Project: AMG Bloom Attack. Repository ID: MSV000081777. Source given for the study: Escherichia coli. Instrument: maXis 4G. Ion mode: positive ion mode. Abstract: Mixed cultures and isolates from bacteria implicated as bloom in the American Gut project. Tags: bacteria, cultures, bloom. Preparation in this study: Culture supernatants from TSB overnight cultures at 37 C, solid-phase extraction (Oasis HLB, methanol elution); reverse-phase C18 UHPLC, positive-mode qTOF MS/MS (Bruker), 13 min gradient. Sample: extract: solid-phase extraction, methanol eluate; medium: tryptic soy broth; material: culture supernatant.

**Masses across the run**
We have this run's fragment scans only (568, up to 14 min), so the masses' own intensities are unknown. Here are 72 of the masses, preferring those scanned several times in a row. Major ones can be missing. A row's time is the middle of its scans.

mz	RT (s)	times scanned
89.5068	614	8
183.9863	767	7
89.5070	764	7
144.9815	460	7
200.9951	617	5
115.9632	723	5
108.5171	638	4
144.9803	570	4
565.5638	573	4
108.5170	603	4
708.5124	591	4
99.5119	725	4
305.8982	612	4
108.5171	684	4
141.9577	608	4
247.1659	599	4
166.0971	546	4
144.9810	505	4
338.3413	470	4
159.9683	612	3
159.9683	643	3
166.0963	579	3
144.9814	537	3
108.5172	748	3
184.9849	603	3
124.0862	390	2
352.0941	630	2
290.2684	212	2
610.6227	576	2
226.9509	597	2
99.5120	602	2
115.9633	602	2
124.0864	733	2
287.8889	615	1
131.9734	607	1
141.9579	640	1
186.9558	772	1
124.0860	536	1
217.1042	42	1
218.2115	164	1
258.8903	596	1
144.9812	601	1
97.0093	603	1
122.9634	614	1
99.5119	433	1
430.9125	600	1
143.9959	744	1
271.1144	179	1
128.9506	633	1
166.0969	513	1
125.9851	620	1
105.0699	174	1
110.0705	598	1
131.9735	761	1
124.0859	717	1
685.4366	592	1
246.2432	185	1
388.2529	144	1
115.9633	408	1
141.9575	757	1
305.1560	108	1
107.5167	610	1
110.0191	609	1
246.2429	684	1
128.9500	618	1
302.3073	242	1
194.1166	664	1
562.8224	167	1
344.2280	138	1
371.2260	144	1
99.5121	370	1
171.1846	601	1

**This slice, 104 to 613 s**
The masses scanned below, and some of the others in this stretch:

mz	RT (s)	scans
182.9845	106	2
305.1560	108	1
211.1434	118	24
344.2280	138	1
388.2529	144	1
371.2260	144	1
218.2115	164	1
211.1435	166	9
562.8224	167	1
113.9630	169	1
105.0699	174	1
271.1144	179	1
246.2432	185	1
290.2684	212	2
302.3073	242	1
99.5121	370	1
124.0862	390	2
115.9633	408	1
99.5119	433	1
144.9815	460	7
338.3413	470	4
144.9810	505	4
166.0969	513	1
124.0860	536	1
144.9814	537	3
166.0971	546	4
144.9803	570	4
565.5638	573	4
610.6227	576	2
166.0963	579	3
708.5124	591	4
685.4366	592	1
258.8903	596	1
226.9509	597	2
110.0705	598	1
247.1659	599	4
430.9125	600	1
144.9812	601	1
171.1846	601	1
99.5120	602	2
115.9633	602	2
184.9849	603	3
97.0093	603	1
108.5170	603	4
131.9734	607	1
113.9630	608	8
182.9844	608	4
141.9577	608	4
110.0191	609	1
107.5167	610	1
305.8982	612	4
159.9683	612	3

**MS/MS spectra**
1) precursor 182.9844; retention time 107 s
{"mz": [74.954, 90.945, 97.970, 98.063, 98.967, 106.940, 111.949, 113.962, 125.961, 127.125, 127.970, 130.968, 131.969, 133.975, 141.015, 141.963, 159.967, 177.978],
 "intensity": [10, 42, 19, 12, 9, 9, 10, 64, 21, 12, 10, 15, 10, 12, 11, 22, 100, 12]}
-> Reads as inorganic or metal-containing ion. This scan alone may not settle the call.

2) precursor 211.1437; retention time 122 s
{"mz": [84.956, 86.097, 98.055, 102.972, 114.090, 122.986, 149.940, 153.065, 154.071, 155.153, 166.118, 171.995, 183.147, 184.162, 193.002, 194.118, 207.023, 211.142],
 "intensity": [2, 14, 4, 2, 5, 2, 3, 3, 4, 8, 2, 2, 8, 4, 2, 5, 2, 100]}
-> Tentatively Cyclo(proline-leucine), CC(C)CC1NC(=O)C2CCCN2C1=O or a related isomer (C11H18N2O2, [M+H]+). Class: Carboxylic acids and derivatives.
Peak assignments: 86.097 = C5H12N+ | 114.090 = C6H12NO+ (loss of C5H7NO) | 153.065 = C7H9N2O2+ (loss of C4H10) | 155.153 = C9H19N2+ (loss of C2O2) | 183.147 = C10H19N2O+ (loss of CO) | 194.118 = C11H16NO2+ (loss of NH3) | 211.142 = C11H19N2O2+ precursor

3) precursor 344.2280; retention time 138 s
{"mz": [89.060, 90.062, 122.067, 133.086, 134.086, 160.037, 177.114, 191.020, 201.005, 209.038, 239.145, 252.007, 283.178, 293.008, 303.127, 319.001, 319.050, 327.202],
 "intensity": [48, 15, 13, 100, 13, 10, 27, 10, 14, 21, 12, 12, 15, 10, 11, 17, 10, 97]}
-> Ion formula probably C14H34NO8+.
Peak assignments: 89.060 = C4H9O2+ | 133.086 = C6H13O3+ | 327.202 = C14H31O8+ (loss of NH3)

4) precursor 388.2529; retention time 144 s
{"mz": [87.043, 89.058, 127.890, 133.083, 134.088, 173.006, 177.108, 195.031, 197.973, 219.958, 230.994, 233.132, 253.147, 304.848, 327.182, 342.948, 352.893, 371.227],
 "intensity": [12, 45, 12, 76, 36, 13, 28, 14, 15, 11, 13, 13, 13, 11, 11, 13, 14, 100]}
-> [M+NH4]+ of C16H34O9, probably Octaethylene glycol, OCCOCCOCCOCCOCCOCCOCCOCCO. Some main peaks are unassigned, so the spectrum may be mixed.

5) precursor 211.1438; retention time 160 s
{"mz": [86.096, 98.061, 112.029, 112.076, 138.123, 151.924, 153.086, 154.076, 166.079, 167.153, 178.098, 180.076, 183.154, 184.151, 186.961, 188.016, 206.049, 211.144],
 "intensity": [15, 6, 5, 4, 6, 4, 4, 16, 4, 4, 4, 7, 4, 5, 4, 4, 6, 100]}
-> Ion formula probably C11H19N2O2+.

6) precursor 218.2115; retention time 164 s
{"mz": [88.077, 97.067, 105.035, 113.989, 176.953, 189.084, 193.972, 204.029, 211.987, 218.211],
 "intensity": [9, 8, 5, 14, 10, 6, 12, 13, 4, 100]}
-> Ion formula probably C12H28NO2+.

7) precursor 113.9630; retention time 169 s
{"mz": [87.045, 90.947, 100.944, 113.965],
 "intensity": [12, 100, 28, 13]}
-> Probably not a sample metabolite as such: iron adduct ion, FeC2H4NO+. This scan alone may not settle the call.

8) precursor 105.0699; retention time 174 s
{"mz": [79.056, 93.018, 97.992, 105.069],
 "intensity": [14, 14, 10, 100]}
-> Ion formula probably C8H9+.

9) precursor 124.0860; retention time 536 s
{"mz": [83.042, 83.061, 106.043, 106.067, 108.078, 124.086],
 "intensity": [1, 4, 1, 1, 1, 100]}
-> Composition C6H10N3+; not identified further. This scan alone may not settle the call.
Peak assignments: 83.061 = C4H7N2+ (loss of C2H3N) | 124.086 = C6H10N3+ precursor

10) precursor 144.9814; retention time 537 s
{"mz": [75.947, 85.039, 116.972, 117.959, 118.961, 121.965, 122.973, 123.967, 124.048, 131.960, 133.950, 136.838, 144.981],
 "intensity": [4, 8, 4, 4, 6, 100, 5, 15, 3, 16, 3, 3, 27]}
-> Reads as inorganic or metal-containing ion. This scan alone may not settle the call.

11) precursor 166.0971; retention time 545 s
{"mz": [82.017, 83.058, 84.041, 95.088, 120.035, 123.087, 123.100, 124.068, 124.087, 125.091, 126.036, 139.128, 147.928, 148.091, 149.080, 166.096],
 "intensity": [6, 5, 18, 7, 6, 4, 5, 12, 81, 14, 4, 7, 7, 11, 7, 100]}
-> Ion C8H12N3O+, likely [M+H]+ of C8H11N3O; structure open. This scan alone may not settle the call.
Structure candidates for C8H11N3O [M+H]+, most likely first: CC(=O)Nc1ccc(C)c(N)n1 (in silico): 0.07 | CC(=O)Nc1cc(C)cc(N)n1 (in silico): 0.03 | CC(=O)Nc1nc(N)ccc1C (in silico): 0.03 | not listed: 0.87
Peak assignments: 124.087 = C6H10N3+ (loss of C2H2O) | 166.096 = C8H12N3O+ precursor

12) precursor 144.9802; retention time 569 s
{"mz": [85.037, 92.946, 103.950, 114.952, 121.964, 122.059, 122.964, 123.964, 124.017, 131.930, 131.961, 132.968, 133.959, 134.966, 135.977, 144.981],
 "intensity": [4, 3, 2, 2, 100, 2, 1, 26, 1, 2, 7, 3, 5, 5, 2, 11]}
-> Reads as inorganic or metal-containing ion.

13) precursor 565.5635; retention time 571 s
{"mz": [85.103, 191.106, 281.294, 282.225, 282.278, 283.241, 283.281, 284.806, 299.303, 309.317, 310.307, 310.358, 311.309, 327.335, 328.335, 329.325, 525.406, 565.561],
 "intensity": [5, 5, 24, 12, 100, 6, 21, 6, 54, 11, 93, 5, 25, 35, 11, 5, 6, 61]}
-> [M+H]+ of C36H72N2O2; probably N-[2-(hexadecanoylamino)ethyl]octadecanamide, CCCCCCCCCCCCCCCCCC(=O)NCCNC(=O)CCCCCCCCCCCCCCC or a near isomer. Class: Fatty Acyls. This scan alone may not settle the call.
Peak assignments: 281.294 = C18H37N2+ | 282.278 = C18H36NO+ | 283.241 = C21H31+ | 299.303 = C18H39N2O+ | 309.317 = C21H41O+ | 310.307 = C20H40NO+ | 327.335 = C20H43N2O+ | 565.561 = C36H73N2O2+ precursor

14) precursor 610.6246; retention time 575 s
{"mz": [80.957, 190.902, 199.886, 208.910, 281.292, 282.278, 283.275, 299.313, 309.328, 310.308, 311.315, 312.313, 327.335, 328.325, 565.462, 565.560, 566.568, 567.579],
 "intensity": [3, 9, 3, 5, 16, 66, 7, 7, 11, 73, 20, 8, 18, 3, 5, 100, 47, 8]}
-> Ion formula probably C38H80N3O2+. Another ion of the same compound would help confirm this.
Peak assignments: 281.292 = C18H37N2+ | 282.278 = C18H36NO+ | 283.275 = C17H35N2O+ | 309.328 = C20H41N2+ | 310.308 = C20H40NO+ | 327.335 = C20H43N2O+ | 565.560 = C36H73N2O2+ (loss of C2H7N) | 567.579 = C36H75N2O2+ (loss of C2H5N)

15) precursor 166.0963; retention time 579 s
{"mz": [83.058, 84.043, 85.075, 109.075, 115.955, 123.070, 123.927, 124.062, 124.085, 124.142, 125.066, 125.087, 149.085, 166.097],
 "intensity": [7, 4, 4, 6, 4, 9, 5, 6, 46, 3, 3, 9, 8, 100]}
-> Ion C8H12N3O+, likely [M+H]+ of C8H11N3O; structure open. This scan alone may not settle the call.
Structure candidates for C8H11N3O [M+H]+, most likely first: N-(2,5-dimethylpyrimidin-4-yl)acetamide, CC(=O)Nc1nc(C)ncc1C (in silico): 0.08 | CC(=O)Nc1cnc(C)nc1C (in silico): 0.04 | CC(=O)Nc1nc(C)cnc1C (in silico): 0.03 | not listed: 0.85
Peak assignments: 84.043 = C4H6NO+ (loss of C4H6N2) | 85.075 = C4H9N2+ (loss of C4H3NO) | 109.075 = C6H9N2+ (loss of C2H3NO) | 124.085 = C6H10N3+ (loss of C2H2O) | 166.097 = C8H12N3O+ precursor

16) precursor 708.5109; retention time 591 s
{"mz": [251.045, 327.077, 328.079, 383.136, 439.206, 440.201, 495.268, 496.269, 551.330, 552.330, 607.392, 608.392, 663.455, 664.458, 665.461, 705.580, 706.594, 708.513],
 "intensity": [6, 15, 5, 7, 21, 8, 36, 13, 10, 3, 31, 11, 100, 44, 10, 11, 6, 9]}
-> Neutral losses: C2H7N to 663.455. Ranked ion formulas (unconfirmed): C37H75NO9P+, score 0.09. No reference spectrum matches.

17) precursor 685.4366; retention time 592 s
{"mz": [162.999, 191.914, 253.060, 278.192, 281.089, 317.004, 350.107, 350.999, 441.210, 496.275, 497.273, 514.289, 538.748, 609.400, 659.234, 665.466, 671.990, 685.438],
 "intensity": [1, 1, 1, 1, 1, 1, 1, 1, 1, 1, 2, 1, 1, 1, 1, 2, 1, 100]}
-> Ion formula probably C42H63NaO4P+. Another ion of the same compound would help confirm this.

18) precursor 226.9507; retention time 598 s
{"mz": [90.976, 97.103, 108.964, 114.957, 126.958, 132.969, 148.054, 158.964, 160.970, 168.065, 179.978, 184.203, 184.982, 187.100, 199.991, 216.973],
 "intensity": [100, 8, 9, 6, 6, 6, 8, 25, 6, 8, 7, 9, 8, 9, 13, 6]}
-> Reads as salt cluster ion.

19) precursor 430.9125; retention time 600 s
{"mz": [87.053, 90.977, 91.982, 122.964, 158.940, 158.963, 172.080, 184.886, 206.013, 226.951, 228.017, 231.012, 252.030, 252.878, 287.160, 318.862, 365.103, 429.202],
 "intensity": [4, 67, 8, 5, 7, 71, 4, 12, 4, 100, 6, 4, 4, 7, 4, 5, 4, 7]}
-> Reads as salt cluster ion.

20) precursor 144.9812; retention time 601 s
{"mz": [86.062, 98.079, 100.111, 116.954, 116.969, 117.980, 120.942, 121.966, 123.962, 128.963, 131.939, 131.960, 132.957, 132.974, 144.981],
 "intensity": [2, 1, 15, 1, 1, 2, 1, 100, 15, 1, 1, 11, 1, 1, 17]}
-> Reads as inorganic or metal-containing ion.

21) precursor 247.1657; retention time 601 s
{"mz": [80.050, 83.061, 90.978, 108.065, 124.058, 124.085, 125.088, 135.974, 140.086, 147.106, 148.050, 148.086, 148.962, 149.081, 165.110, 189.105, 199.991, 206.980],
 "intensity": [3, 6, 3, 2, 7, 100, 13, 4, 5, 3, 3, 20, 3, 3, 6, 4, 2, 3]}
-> Ion formula probably C12H19N6+. This scan alone may not settle the call.
Peak assignments: 83.061 = C4H7N2+ | 124.085 = C6H10N3+ | 148.086 = C8H10N3+ (loss of C4H9N3)

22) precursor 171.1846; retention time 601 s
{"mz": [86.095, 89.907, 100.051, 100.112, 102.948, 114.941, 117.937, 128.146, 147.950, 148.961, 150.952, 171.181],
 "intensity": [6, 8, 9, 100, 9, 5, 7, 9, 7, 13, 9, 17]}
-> Ion C10H23N2+, likely [M+H]+ of C10H22N2; structure open. This scan alone may not settle the call.
Peak assignments: 86.095 = C5H12N+ (loss of C5H11N) | 100.112 = C6H14N+ (loss of C4H9N)

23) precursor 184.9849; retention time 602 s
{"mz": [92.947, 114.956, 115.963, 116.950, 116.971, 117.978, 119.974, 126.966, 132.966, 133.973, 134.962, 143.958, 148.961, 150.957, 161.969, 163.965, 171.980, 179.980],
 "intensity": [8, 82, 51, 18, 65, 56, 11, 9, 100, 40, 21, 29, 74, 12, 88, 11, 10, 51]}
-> Reads as inorganic or metal-containing ion.

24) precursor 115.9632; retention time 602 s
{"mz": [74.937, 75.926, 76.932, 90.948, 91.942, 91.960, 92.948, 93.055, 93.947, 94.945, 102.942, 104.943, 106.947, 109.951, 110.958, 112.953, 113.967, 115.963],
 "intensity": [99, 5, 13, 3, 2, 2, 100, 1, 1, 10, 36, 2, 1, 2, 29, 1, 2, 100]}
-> Reads as inorganic or metal-containing ion.

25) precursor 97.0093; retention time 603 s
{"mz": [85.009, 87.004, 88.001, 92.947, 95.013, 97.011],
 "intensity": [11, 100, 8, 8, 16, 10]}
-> Ion formula probably C2H3F2O2+. Some main peaks are unassigned, so the spectrum may be mixed.

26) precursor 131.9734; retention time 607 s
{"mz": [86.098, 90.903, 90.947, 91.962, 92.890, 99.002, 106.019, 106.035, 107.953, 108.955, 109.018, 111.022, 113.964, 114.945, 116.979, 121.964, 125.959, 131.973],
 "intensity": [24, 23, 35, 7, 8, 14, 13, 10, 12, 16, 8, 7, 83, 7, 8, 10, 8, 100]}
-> Reads as inorganic or metal-containing ion.

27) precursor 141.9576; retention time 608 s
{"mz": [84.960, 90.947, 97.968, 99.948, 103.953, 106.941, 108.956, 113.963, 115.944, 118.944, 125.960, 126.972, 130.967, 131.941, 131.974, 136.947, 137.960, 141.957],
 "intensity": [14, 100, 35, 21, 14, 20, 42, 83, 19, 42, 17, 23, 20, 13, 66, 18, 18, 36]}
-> Reads as inorganic or metal-containing ion.

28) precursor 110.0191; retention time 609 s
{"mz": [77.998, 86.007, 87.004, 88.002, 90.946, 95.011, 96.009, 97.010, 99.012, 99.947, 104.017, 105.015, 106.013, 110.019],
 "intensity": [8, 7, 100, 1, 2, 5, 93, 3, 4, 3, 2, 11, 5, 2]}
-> Reads as inorganic or metal-containing ion.

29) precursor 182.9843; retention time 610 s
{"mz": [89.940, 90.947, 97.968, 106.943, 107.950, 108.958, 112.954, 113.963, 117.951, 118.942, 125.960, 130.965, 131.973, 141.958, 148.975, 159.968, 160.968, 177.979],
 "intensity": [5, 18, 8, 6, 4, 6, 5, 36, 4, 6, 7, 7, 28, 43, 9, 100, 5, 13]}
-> Reads as inorganic or metal-containing ion.

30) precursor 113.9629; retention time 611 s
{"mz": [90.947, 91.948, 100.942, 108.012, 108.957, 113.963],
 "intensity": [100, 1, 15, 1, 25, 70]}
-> Probably not a sample metabolite as such: iron adduct ion, FeC2H4NO+. This scan alone may not settle the call.

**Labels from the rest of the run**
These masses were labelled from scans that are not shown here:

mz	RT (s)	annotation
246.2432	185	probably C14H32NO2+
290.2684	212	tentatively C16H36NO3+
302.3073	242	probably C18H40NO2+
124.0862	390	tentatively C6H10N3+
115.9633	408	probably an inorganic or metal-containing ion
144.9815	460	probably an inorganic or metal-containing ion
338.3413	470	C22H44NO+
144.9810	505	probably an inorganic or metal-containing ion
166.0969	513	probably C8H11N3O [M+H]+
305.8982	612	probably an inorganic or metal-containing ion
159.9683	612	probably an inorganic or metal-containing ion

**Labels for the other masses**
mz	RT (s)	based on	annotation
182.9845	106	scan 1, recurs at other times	probably an inorganic or metal-containing ion (perhaps background, or a peak's tail)
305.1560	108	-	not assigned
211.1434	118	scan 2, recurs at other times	tentatively Cyclo(proline-leucine) or an isomer, C11H18N2O2 [M+H]+ (perhaps background, or a peak's tail)
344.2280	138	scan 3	tentatively C14H34NO8+
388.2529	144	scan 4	likely Octaethylene glycol, C16H34O9 [M+NH4]+ (the spectrum may be mixed), usually a lab contaminant
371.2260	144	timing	probably [M+H]+ of the molecule that gives 388.2529 (likely Octaethylene glycol), usually a lab contaminant
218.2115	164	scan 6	tentatively C12H28NO2+
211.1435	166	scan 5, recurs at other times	tentatively C11H19N2O2+ (perhaps background, or a peak's tail)
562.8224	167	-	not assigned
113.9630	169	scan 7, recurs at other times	probably an iron adduct ion (perhaps background, or a peak's tail)
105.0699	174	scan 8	tentatively C8H9+
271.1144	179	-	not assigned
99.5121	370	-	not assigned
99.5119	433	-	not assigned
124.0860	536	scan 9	probably C6H10N3+
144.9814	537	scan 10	probably an inorganic or metal-containing ion
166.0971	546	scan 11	probably C8H11N3O [M+H]+
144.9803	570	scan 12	probably an inorganic or metal-containing ion
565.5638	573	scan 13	likely N-[2-(hexadecanoylamino)ethyl]octadecanamide or an isomer, C36H72N2O2 [M+H]+, usually a lab contaminant
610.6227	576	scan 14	tentatively C38H80N3O2+
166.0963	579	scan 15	probably C8H11N3O [M+H]+
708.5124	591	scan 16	not assigned
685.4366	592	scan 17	tentatively C42H63NaO4P+
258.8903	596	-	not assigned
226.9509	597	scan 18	probably a salt cluster ion
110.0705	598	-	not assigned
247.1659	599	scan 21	tentatively C12H19N6+
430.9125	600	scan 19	probably a salt cluster ion
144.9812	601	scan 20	probably an inorganic or metal-containing ion
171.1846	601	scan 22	probably C10H22N2 [M+H]+
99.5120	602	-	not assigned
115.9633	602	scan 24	probably an inorganic or metal-containing ion
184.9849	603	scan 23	probably an inorganic or metal-containing ion
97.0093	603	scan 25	tentatively C2H3F2O2+ (the spectrum may be mixed)
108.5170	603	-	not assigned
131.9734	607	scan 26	probably an inorganic or metal-containing ion
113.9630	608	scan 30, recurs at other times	probably an iron adduct ion (perhaps background, or a peak's tail)
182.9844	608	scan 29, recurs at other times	probably an inorganic or metal-containing ion (perhaps background, or a peak's tail)
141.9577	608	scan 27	probably an inorganic or metal-containing ion
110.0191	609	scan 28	probably an inorganic or metal-containing ion
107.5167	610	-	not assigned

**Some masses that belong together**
- At 144 s, 2 masses probably come from one molecule, likely Octaethylene glycol (C16H34O9), usually a lab contaminant: 388.2529 [M+NH4]+ and 371.2260 [M+H]+.